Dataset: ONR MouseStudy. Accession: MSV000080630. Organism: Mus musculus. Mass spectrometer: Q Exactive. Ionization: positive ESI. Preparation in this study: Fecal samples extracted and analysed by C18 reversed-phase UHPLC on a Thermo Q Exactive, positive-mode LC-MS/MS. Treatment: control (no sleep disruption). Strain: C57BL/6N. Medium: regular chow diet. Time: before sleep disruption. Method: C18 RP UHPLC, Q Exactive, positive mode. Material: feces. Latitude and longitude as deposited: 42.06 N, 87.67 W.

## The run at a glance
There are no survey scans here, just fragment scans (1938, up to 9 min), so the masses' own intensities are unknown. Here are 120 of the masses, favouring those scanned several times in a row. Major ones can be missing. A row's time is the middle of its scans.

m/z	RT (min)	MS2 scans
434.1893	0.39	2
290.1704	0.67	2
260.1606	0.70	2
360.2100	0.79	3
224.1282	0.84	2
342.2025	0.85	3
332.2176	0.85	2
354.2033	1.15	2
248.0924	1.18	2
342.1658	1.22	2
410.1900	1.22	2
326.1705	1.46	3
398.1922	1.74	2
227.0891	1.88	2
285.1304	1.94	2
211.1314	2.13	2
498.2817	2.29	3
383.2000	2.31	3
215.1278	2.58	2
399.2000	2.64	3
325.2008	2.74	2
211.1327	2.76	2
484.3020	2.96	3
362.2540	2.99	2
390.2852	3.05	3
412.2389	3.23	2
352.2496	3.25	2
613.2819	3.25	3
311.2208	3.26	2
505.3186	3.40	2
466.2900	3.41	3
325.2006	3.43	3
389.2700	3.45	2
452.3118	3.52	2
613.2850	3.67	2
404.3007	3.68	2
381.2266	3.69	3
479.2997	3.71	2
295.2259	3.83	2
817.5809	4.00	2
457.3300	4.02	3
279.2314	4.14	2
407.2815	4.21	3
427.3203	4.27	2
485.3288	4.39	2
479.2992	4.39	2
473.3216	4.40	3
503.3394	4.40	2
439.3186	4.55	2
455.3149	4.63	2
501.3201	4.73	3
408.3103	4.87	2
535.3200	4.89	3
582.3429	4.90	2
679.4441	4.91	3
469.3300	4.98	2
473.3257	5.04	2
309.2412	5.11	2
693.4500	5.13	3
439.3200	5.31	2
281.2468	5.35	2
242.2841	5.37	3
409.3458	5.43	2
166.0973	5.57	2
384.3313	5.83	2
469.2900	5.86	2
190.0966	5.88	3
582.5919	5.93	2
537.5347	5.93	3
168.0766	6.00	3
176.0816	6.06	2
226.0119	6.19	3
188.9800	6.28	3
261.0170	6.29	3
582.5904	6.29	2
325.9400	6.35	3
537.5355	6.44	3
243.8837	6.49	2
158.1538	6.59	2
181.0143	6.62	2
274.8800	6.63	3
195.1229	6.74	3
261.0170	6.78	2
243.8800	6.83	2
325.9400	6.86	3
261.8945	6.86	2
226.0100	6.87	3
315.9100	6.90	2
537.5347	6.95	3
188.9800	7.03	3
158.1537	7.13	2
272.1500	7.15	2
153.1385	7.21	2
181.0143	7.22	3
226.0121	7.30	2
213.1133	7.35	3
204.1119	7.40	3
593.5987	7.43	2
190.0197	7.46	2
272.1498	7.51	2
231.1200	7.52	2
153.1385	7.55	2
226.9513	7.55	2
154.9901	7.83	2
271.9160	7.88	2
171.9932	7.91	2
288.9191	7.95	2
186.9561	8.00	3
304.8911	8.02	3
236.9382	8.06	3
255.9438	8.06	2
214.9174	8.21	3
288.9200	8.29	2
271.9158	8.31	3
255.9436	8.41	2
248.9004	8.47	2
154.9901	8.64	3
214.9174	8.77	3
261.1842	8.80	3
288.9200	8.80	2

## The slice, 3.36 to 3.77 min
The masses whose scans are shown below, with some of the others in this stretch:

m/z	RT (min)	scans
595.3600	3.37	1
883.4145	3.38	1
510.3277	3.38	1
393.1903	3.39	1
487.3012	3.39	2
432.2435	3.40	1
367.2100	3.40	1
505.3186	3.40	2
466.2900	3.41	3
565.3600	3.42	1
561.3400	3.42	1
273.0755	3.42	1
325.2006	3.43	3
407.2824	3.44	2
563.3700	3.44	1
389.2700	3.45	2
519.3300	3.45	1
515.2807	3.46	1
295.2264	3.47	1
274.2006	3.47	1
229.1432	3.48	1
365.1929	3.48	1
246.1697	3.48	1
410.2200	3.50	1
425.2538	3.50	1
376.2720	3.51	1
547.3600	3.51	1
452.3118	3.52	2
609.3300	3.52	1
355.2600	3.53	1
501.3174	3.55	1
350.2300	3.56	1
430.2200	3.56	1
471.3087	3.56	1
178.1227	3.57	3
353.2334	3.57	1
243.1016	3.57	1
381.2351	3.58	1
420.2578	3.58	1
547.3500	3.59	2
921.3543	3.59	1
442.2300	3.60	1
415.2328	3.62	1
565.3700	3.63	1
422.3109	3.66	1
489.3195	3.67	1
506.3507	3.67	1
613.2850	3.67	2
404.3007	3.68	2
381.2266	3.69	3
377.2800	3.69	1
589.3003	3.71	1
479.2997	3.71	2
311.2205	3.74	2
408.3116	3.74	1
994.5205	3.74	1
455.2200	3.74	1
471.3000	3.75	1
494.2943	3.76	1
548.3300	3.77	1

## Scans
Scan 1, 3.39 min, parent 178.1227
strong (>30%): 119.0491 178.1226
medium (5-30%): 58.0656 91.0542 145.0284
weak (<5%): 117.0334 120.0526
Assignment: Ion formula C11H16NO+; adduct and structure open. (p = 1.00). Class: Benzene and substituted derivatives.
Fragment ions: 178.1226 C11H16NO+ (precursor); 119.0491 C8H7O+; 91.0542 C7H7+; 58.0656 C3H8N+
Candidates for C11H16NO [M]+, with the chance of each: (3-formylphenyl)methyl-trimethylazanium, C[N+](C)(C)Cc1cccc(C=O)c1 0.34; (2-formylphenyl)methyl-trimethylazanium, C[N+](C)(C)Cc1ccccc1C=O 0.27; trimethyl(phenacyl)azanium, C[N+](C)(C)CC(=O)c1ccccc1 0.16; (4-formylphenyl)methyl-trimethylazanium, C[N+](C)(C)Cc1ccc(C=O)cc1 0.04; something else 0.19

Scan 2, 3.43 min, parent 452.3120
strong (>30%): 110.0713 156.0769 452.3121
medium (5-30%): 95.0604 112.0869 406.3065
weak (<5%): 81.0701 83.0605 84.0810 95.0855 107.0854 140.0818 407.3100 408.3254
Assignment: C24H42N3O5+; most likely C24H41N3O5 as [M+H]+. No structure assigned. (p = 0.89). Class: Carboxylic acids and derivatives.
Fragment ions: 452.3121 C24H42N3O5+ (precursor); 406.3065 C23H40N3O3+; 156.0769 C6H10N3O2+; 140.0818 C6H10N3O+; 112.0869 C5H10N3+; 110.0713 C5H8N3+; 107.0854 C8H11+; 95.0855 C7H11+; 95.0604 C5H7N2+; 84.0810 C5H10N+; 83.0605 C4H7N2+; 81.0701 C6H9+
Candidates for C24H41N3O5 [M+H]+, with the chance of each: O=C(O)CCCCCCCCCCCCCCCCC(=O)NC(Cc1cnc[nH]1)C(=O)O (in silico) 0.09; O=C(CCCCCCCC1OC1CCCCCCCCO)NC(Cc1cnc[nH]1)C(=O)O (in silico) 0.05; something else 0.86

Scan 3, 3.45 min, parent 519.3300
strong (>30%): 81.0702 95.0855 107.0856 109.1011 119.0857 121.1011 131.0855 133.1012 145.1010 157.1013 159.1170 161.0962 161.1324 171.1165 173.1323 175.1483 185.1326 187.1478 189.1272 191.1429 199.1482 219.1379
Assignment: Fragments with one fitting formula: 173.1323 C13H17+, 171.1165 C13H15+, 161.1324 C12H17+, 159.1170 C12H15+, 157.1013 C12H13+, 145.1010 C11H13+, 131.0855 C10H11+, 119.0857 C9H11+, 109.1011 C8H13+, 107.0856 C8H11+, 95.0855 C7H11+, 81.0702 C6H9+. No formula scored well. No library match.

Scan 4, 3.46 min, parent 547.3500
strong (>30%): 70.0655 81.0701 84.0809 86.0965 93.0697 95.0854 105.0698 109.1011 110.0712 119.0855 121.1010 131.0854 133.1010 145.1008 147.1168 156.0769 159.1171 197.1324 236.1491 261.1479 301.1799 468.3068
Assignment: Fragments with one fitting formula: 159.1171 C12H15+, 147.1168 C11H15+, 145.1008 C11H13+, 131.0854 C10H11+, 119.0855 C9H11+, 109.1011 C8H13+, 105.0698 C8H9+, 95.0854 C7H11+, 93.0697 C7H9+, 86.0965 C5H12N+, 84.0809 C5H10N+, 81.0701 C6H9+, 70.0655 C4H8N+. No formula scored well. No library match.

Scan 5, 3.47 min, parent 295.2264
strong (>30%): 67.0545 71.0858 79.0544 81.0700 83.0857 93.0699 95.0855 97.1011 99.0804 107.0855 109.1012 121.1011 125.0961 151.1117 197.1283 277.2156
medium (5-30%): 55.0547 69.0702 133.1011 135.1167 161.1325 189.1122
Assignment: Mass differences fit H2O to 277.2156. Fragments with one fitting formula: 161.1325 C12H17+, 135.1167 C10H15+, 109.1012 C8H13+, 107.0855 C8H11+, 97.1011 C7H13+, 95.0855 C7H11+, 93.0699 C7H9+, 83.0857 C6H11+, 81.0700 C6H9+, 79.0544 C6H7+, 71.0858 C5H11+, 69.0702 C5H9+, 67.0545 C5H7+, 55.0547 C4H7+. No formula scored well. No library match.

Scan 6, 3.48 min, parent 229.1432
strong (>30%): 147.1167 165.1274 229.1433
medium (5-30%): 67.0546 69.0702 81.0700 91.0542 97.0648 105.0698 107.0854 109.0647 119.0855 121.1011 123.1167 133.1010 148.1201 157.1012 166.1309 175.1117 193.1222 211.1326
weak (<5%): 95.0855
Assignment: Ion formula C12H21O4+; adduct and structure open. (p = 1.00).
Fragment ions: 229.1433 C12H21O4+ (precursor); 211.1326 C12H19O3+; 193.1222 C12H17O2+; 175.1117 C12H15O+; 165.1274 C11H17O+; 157.1012 C12H13+; 147.1167 C11H15+; 123.1167 C9H15+; 119.0855 C9H11+; 109.0647 C7H9O+; 107.0854 C8H11+; 105.0698 C8H9+; 97.0648 C6H9O+; 95.0855 C7H11+; 91.0542 C7H7+; 81.0700 C6H9+; 69.0702 C5H9+; 67.0546 C5H7+

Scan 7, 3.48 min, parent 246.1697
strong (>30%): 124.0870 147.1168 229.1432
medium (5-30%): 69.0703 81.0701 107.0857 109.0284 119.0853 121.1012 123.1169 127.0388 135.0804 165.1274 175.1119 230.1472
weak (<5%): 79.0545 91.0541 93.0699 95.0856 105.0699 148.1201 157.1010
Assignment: A weak lead: FA 12:2;O2, C12H20O4, [M+NH4]+. (p = 0.57).
Fragment ions: 229.1432 C12H21O4+; 175.1119 C12H15O+; 165.1274 C11H17O+; 157.1010 C12H13+; 147.1168 C11H15+; 135.0804 C9H11O+; 127.0388 C6H7O3+; 123.1169 C9H15+; 119.0853 C9H11+; 109.0284 C6H5O2+; 107.0857 C8H11+; 105.0699 C8H9+; 95.0856 C7H11+; 93.0699 C7H9+; 91.0541 C7H7+; 81.0701 C6H9+; 79.0545 C6H7+; 69.0703 C5H9+

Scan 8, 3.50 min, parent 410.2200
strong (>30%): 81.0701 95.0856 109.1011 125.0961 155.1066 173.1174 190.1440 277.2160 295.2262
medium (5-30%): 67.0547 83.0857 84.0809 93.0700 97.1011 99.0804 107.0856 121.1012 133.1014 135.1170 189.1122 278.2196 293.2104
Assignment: Ion formula C18H36NO7S+; adduct and structure open. (p = 0.90).
Fragment ions: 190.1440 C9H20NO3+; 189.1122 C9H17O4+; 173.1174 C9H17O3+; 155.1066 C9H15O2+; 135.1170 C10H15+; 125.0961 C8H13O+; 109.1011 C8H13+; 107.0856 C8H11+; 99.0804 C6H11O+; 97.1011 C7H13+; 95.0856 C7H11+; 93.0700 C7H9+; 83.0857 C6H11+; 81.0701 C6H9+; 67.0547 C5H7+

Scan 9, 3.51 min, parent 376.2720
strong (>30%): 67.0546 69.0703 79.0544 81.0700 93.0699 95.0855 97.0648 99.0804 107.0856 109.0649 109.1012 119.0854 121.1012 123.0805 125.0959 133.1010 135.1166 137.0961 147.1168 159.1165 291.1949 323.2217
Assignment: Ion formula C19H38NO6+; adduct and structure open. (p = 1.00).
Fragment ions: 323.2217 C19H31O4+; 291.1949 C18H27O3+; 159.1165 C12H15+; 147.1168 C11H15+; 137.0961 C9H13O+; 135.1166 C10H15+; 125.0959 C8H13O+; 123.0805 C8H11O+; 119.0854 C9H11+; 109.1012 C8H13+; 109.0649 C7H9O+; 107.0856 C8H11+; 99.0804 C6H11O+; 97.0648 C6H9O+; 95.0855 C7H11+; 93.0699 C7H9+; 81.0700 C6H9+; 79.0544 C6H7+; 69.0703 C5H9+; 67.0546 C5H7+

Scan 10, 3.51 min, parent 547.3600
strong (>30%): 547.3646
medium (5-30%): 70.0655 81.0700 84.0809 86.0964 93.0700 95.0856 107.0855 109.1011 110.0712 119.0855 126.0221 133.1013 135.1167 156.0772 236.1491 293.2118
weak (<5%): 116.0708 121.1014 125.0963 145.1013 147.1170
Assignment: Fragments with one fitting formula: 147.1170 C11H15+, 145.1013 C11H13+, 135.1167 C10H15+, 119.0855 C9H11+, 116.0708 C5H10NO2+, 109.1011 C8H13+, 107.0855 C8H11+, 95.0856 C7H11+, 93.0700 C7H9+, 86.0964 C5H12N+, 84.0809 C5H10N+, 81.0700 C6H9+, 70.0655 C4H8N+. Candidate ion formulas, none certain: C27H51N2O9+ 0.23. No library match.

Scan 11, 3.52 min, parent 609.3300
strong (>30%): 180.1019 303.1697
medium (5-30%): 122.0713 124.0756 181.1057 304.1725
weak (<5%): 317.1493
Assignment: Best ion formula, uncertain: C33H45N4O7+. (p = 0.52).
Fragment ions: 317.1493 C17H21N2O4+; 303.1697 C17H23N2O3+; 180.1019 C10H14NO2+; 124.0756 C7H10NO+; 122.0713 C6H8N3+

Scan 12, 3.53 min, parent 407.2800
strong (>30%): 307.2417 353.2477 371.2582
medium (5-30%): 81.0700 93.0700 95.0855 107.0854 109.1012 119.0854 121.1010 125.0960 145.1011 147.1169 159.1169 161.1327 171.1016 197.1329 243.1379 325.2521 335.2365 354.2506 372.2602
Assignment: Tentative: 3-alpha-7-beta-12-keto (C24H38O5, [M+H]+), CC(CCC(=O)O)C1CCC2C3C(O)CC4CC(O)CCC4(C)C3CC(=O)C12C, or a close isomer.
Fragment ions: 371.2582 C24H35O3+; 353.2477 C24H33O2+; 335.2365 C24H31O+; 325.2521 C23H33O+; 307.2417 C23H31+; 197.1329 C15H17+; 161.1327 C12H17+; 159.1169 C12H15+; 147.1169 C11H15+; 145.1011 C11H13+; 119.0854 C9H11+; 109.1012 C8H13+; 107.0854 C8H11+; 95.0855 C7H11+; 93.0700 C7H9+; 81.0700 C6H9+

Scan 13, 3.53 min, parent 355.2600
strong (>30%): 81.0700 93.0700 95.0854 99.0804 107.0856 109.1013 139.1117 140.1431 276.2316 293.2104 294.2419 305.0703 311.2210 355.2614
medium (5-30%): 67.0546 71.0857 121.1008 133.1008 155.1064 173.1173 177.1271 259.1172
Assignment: Fragments with one fitting formula: 140.1431 C9H18N+, 109.1013 C8H13+, 107.0856 C8H11+, 95.0854 C7H11+, 93.0700 C7H9+, 81.0700 C6H9+, 71.0857 C5H11+, 67.0546 C5H7+. Candidate ion formulas, none certain: C19H35N2O4+ 0.25. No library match.

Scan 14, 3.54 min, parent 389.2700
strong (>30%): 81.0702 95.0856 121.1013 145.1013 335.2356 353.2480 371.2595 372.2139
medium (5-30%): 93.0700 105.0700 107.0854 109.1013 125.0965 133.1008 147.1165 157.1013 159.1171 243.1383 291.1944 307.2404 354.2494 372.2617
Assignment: Appears at about the same time as scan 12, and the two masses fit one molecule, C24H38O5, as [M+H]+ there and [M+H-H2O]+ here. From this scan alone: Mass differences fit H2O to 371.2595, 2 H2O to 353.2480. Fragments with one fitting formula: 159.1171 C12H15+, 157.1013 C12H13+, 147.1165 C11H15+, 145.1013 C11H13+, 125.0965 C8H13O+, 109.1013 C8H13+, 107.0854 C8H11+, 105.0700 C8H9+, 95.0856 C7H11+, 93.0700 C7H9+, 81.0702 C6H9+. No formula scored well. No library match.

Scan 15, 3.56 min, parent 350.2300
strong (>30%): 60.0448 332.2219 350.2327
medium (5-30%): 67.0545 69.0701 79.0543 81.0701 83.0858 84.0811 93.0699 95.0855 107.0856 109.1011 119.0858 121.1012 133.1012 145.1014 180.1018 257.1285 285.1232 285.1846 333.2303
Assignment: Best ion formula, uncertain: C20H32NO4+. (p = 0.53).
Fragment ions: 350.2327 C20H32NO4+ (precursor); 333.2303 C20H31NO3+•; 332.2219 C20H30NO3+; 285.1846 C19H25O2+; 180.1018 C10H14NO2+; 145.1014 C11H13+; 119.0858 C9H11+; 109.1011 C8H13+; 107.0856 C8H11+; 95.0855 C7H11+; 93.0699 C7H9+; 84.0811 C5H10N+; 83.0858 C6H11+; 81.0701 C6H9+; 79.0543 C6H7+; 69.0701 C5H9+; 67.0545 C5H7+; 60.0448 C2H6NO+

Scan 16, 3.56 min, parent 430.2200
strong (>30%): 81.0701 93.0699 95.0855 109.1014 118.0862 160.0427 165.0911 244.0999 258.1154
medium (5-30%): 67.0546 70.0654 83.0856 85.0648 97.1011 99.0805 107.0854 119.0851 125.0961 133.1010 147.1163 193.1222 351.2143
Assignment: Fragments with one fitting formula: 147.1163 C11H15+, 119.0851 C9H11+, 118.0862 C5H12NO2+, 109.1014 C8H13+, 107.0854 C8H11+, 97.1011 C7H13+, 95.0855 C7H11+, 93.0699 C7H9+, 83.0856 C6H11+, 81.0701 C6H9+, 70.0654 C4H8N+, 67.0546 C5H7+. No formula scored well. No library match.

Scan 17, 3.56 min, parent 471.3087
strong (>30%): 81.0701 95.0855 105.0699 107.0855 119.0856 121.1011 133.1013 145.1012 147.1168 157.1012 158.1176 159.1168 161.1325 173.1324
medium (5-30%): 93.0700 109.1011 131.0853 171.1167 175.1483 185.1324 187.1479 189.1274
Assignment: Fragments with one fitting formula: 173.1324 C13H17+, 171.1167 C13H15+, 161.1325 C12H17+, 159.1168 C12H15+, 157.1012 C12H13+, 147.1168 C11H15+, 145.1012 C11H13+, 131.0853 C10H11+, 119.0856 C9H11+, 109.1011 C8H13+, 107.0855 C8H11+, 105.0699 C8H9+, 95.0855 C7H11+, 93.0700 C7H9+, 81.0701 C6H9+. Candidate ion formulas, none certain: C24H43N2O7+ 0.19. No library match.

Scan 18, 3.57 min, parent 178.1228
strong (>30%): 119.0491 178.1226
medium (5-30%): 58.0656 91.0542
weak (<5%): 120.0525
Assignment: Ion formula C11H16NO+; adduct and structure open. (p = 1.00).
Fragment ions: 178.1226 C11H16NO+ (precursor); 119.0491 C8H7O+; 91.0542 C7H7+; 58.0656 C3H8N+
Candidates for C11H16NO [M]+, with the chance of each: (3-formylphenyl)methyl-trimethylazanium, C[N+](C)(C)Cc1cccc(C=O)c1 0.34; (2-formylphenyl)methyl-trimethylazanium, C[N+](C)(C)Cc1ccccc1C=O 0.27; trimethyl(phenacyl)azanium, C[N+](C)(C)CC(=O)c1ccccc1 0.16; (4-formylphenyl)methyl-trimethylazanium, C[N+](C)(C)Cc1ccc(C=O)cc1 0.04; something else 0.19

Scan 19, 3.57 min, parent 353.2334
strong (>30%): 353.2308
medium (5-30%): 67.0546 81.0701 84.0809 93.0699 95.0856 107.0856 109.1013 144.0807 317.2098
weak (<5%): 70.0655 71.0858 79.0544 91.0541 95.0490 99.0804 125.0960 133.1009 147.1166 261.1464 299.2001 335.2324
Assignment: Fragments with one fitting formula: 147.1166 C11H15+, 144.0807 C10H10N+, 109.1013 C8H13+, 107.0856 C8H11+, 95.0856 C7H11+, 93.0699 C7H9+, 91.0541 C7H7+, 84.0809 C5H10N+, 81.0701 C6H9+, 79.0544 C6H7+, 71.0858 C5H11+, 70.0655 C4H8N+, 67.0546 C5H7+. No formula scored well. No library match.

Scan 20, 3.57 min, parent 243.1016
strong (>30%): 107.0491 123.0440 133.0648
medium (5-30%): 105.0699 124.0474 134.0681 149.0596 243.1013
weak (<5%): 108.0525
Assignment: Neutral formula C15H14O3 ([M+H]+); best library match Equol, SMILES Oc1ccc(C2COc3cc(O)ccc3C2)cc1.
Fragment ions: 243.1013 C15H15O3+ (precursor); 149.0596 C9H9O2+ (*C1COc2cc(O)ccc2C1); 133.0648 C9H9O+; 123.0440 C7H7O2+; 107.0491 C7H7O+ hydroxybenzyl; 105.0699 C8H9+

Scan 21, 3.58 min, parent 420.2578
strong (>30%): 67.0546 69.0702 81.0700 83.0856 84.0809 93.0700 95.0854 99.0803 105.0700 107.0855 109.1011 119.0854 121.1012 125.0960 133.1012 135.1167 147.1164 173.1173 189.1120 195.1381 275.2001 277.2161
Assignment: Ion formula C20H38NO8+; adduct and structure open. (p = 0.91).
Fragment ions: 277.2161 C18H29O2+; 275.2001 C18H27O2+; 195.1381 C12H19O2+; 189.1120 C9H17O4+; 173.1173 C9H17O3+; 147.1164 C11H15+; 135.1167 C10H15+; 125.0960 C8H13O+; 119.0854 C9H11+; 109.1011 C8H13+; 107.0855 C8H11+; 105.0700 C8H9+; 99.0803 C6H11O+; 95.0854 C7H11+; 93.0700 C7H9+; 83.0856 C6H11+; 81.0700 C6H9+; 69.0702 C5H9+; 67.0546 C5H7+

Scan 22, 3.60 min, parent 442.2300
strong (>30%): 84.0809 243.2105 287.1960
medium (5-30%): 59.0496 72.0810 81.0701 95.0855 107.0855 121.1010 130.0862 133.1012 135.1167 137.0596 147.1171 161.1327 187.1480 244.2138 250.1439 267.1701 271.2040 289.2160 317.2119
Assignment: Fragments with one fitting formula: 161.1327 C12H17+, 147.1171 C11H15+, 135.1167 C10H15+, 107.0855 C8H11+, 95.0855 C7H11+, 84.0809 C5H10N+, 81.0701 C6H9+, 72.0810 C4H10N+, 59.0496 C3H7O+. No formula scored well. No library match.

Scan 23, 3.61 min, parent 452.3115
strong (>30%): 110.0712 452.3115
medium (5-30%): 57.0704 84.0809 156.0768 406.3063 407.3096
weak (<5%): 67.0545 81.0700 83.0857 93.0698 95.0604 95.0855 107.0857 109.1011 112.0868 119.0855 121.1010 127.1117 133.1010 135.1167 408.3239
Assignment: C24H42N3O5+; most likely C24H41N3O5 as [M+H]+. No structure assigned. (p = 0.87). Class: Carboxylic acids and derivatives.
Fragment ions: 452.3115 C24H42N3O5+ (precursor); 408.3239 C23H42N3O3+; 406.3063 C23H40N3O3+; 156.0768 C6H10N3O2+; 135.1167 C10H15+; 127.1117 C8H15O+; 119.0855 C9H11+; 112.0868 C5H10N3+; 110.0712 C5H8N3+; 109.1011 C8H13+; 107.0857 C8H11+; 95.0855 C7H11+; 95.0604 C5H7N2+; 93.0698 C7H9+; 84.0809 C5H10N+; 83.0857 C6H11+; 81.0700 C6H9+; 67.0545 C5H7+; 57.0704 C4H9+
Candidates for C24H41N3O5 [M+H]+, with the chance of each: O=C(O)CCCCCCCCCCCCCCCCC(=O)NC(Cc1cnc[nH]1)C(=O)O (in silico) 0.09; O=C(CCCCCCCC1OC1CCCCCCCCO)NC(Cc1cnc[nH]1)C(=O)O (in silico) 0.05; something else 0.86

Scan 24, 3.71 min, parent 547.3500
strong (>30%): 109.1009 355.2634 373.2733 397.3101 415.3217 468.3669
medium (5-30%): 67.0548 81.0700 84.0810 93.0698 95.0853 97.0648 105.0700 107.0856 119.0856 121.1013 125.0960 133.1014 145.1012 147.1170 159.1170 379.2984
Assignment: Fragments with one fitting formula: 159.1170 C12H15+, 147.1170 C11H15+, 145.1012 C11H13+, 119.0856 C9H11+, 109.1009 C8H13+, 107.0856 C8H11+, 105.0700 C8H9+, 95.0853 C7H11+, 93.0698 C7H9+, 84.0810 C5H10N+, 81.0700 C6H9+, 67.0548 C5H7+. Candidate ion formulas, none certain: C27H52N2O7P+ 0.16. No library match.

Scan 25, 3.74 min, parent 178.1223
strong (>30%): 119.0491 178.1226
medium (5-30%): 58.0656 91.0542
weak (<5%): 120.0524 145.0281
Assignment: Ion formula C11H16NO+; adduct and structure open. (p = 1.00). Class: Benzene and substituted derivatives.
Fragment ions: 178.1226 C11H16NO+ (precursor); 119.0491 C8H7O+; 91.0542 C7H7+; 58.0656 C3H8N+
Candidates for C11H16NO [M]+, with the chance of each: (3-formylphenyl)methyl-trimethylazanium, C[N+](C)(C)Cc1cccc(C=O)c1 0.34; (2-formylphenyl)methyl-trimethylazanium, C[N+](C)(C)Cc1ccccc1C=O 0.27; trimethyl(phenacyl)azanium, C[N+](C)(C)CC(=O)c1ccccc1 0.16; (4-formylphenyl)methyl-trimethylazanium, C[N+](C)(C)Cc1ccc(C=O)cc1 0.04; something else 0.19

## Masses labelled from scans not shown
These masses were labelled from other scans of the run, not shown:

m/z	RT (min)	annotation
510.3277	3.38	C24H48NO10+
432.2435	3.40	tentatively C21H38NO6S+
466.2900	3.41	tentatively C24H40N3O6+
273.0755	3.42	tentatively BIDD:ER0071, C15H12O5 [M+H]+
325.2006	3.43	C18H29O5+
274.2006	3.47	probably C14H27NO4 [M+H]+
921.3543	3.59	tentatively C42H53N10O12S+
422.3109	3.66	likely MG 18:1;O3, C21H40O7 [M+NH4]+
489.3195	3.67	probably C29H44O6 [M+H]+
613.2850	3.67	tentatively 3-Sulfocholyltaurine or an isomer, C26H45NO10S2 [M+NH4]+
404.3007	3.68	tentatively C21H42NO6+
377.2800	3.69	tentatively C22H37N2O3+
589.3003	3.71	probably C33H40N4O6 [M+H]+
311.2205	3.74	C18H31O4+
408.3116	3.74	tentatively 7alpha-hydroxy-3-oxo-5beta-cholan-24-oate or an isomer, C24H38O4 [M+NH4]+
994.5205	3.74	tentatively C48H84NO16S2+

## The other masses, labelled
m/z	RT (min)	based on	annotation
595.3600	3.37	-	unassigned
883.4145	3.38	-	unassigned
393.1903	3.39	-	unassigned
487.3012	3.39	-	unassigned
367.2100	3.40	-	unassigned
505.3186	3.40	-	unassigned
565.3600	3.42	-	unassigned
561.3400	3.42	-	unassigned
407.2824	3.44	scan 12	tentatively 3-alpha-7-beta-12-keto or an isomer, C24H38O5 [M+H]+
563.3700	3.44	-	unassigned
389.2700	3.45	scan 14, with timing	probably [M+H-H2O]+ of the molecule that gives 407.2824 (tentatively 3-alpha-7-beta-12-keto or an isomer)
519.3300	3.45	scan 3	unassigned
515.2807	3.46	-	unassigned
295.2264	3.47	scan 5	unassigned
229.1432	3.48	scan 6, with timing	probably [M+H]+ of the molecule that gives 246.1697 (tentatively FA 12:2;O2)
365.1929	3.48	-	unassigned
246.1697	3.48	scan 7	tentatively FA 12:2;O2, C12H20O4 [M+NH4]+
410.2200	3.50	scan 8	C18H36NO7S+
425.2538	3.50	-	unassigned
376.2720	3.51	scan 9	C19H38NO6+
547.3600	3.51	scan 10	unassigned
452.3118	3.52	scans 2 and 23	probably C24H41N3O5 [M+H]+
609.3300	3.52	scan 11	tentatively C33H45N4O7+
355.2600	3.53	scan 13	unassigned
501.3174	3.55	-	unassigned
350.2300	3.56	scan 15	tentatively C20H32NO4+
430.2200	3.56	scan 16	unassigned
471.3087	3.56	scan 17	unassigned
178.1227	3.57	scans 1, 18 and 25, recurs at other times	C11H16NO+ (perhaps background, or a peak's tail)
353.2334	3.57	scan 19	unassigned
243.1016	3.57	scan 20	putatively Equol, C15H14O3 [M+H]+
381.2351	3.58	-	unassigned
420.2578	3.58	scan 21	C20H38NO8+
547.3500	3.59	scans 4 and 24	unassigned
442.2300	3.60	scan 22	unassigned
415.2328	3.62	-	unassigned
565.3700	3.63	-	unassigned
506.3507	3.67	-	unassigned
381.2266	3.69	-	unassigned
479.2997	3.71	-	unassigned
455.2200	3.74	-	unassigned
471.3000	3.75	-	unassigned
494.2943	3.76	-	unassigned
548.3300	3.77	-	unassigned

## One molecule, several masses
- At 3.44 min, 2 masses probably come from one molecule, tentatively 3-alpha-7-beta-12-keto or an isomer (C24H38O5): 407.2824 [M+H]+ and 389.2700 [M+H-H2O]+.
- At 3.48 min, 2 masses probably come from one molecule, tentatively FA 12:2;O2 (C12H20O4): 246.1697 [M+NH4]+ and 229.1432 [M+H]+.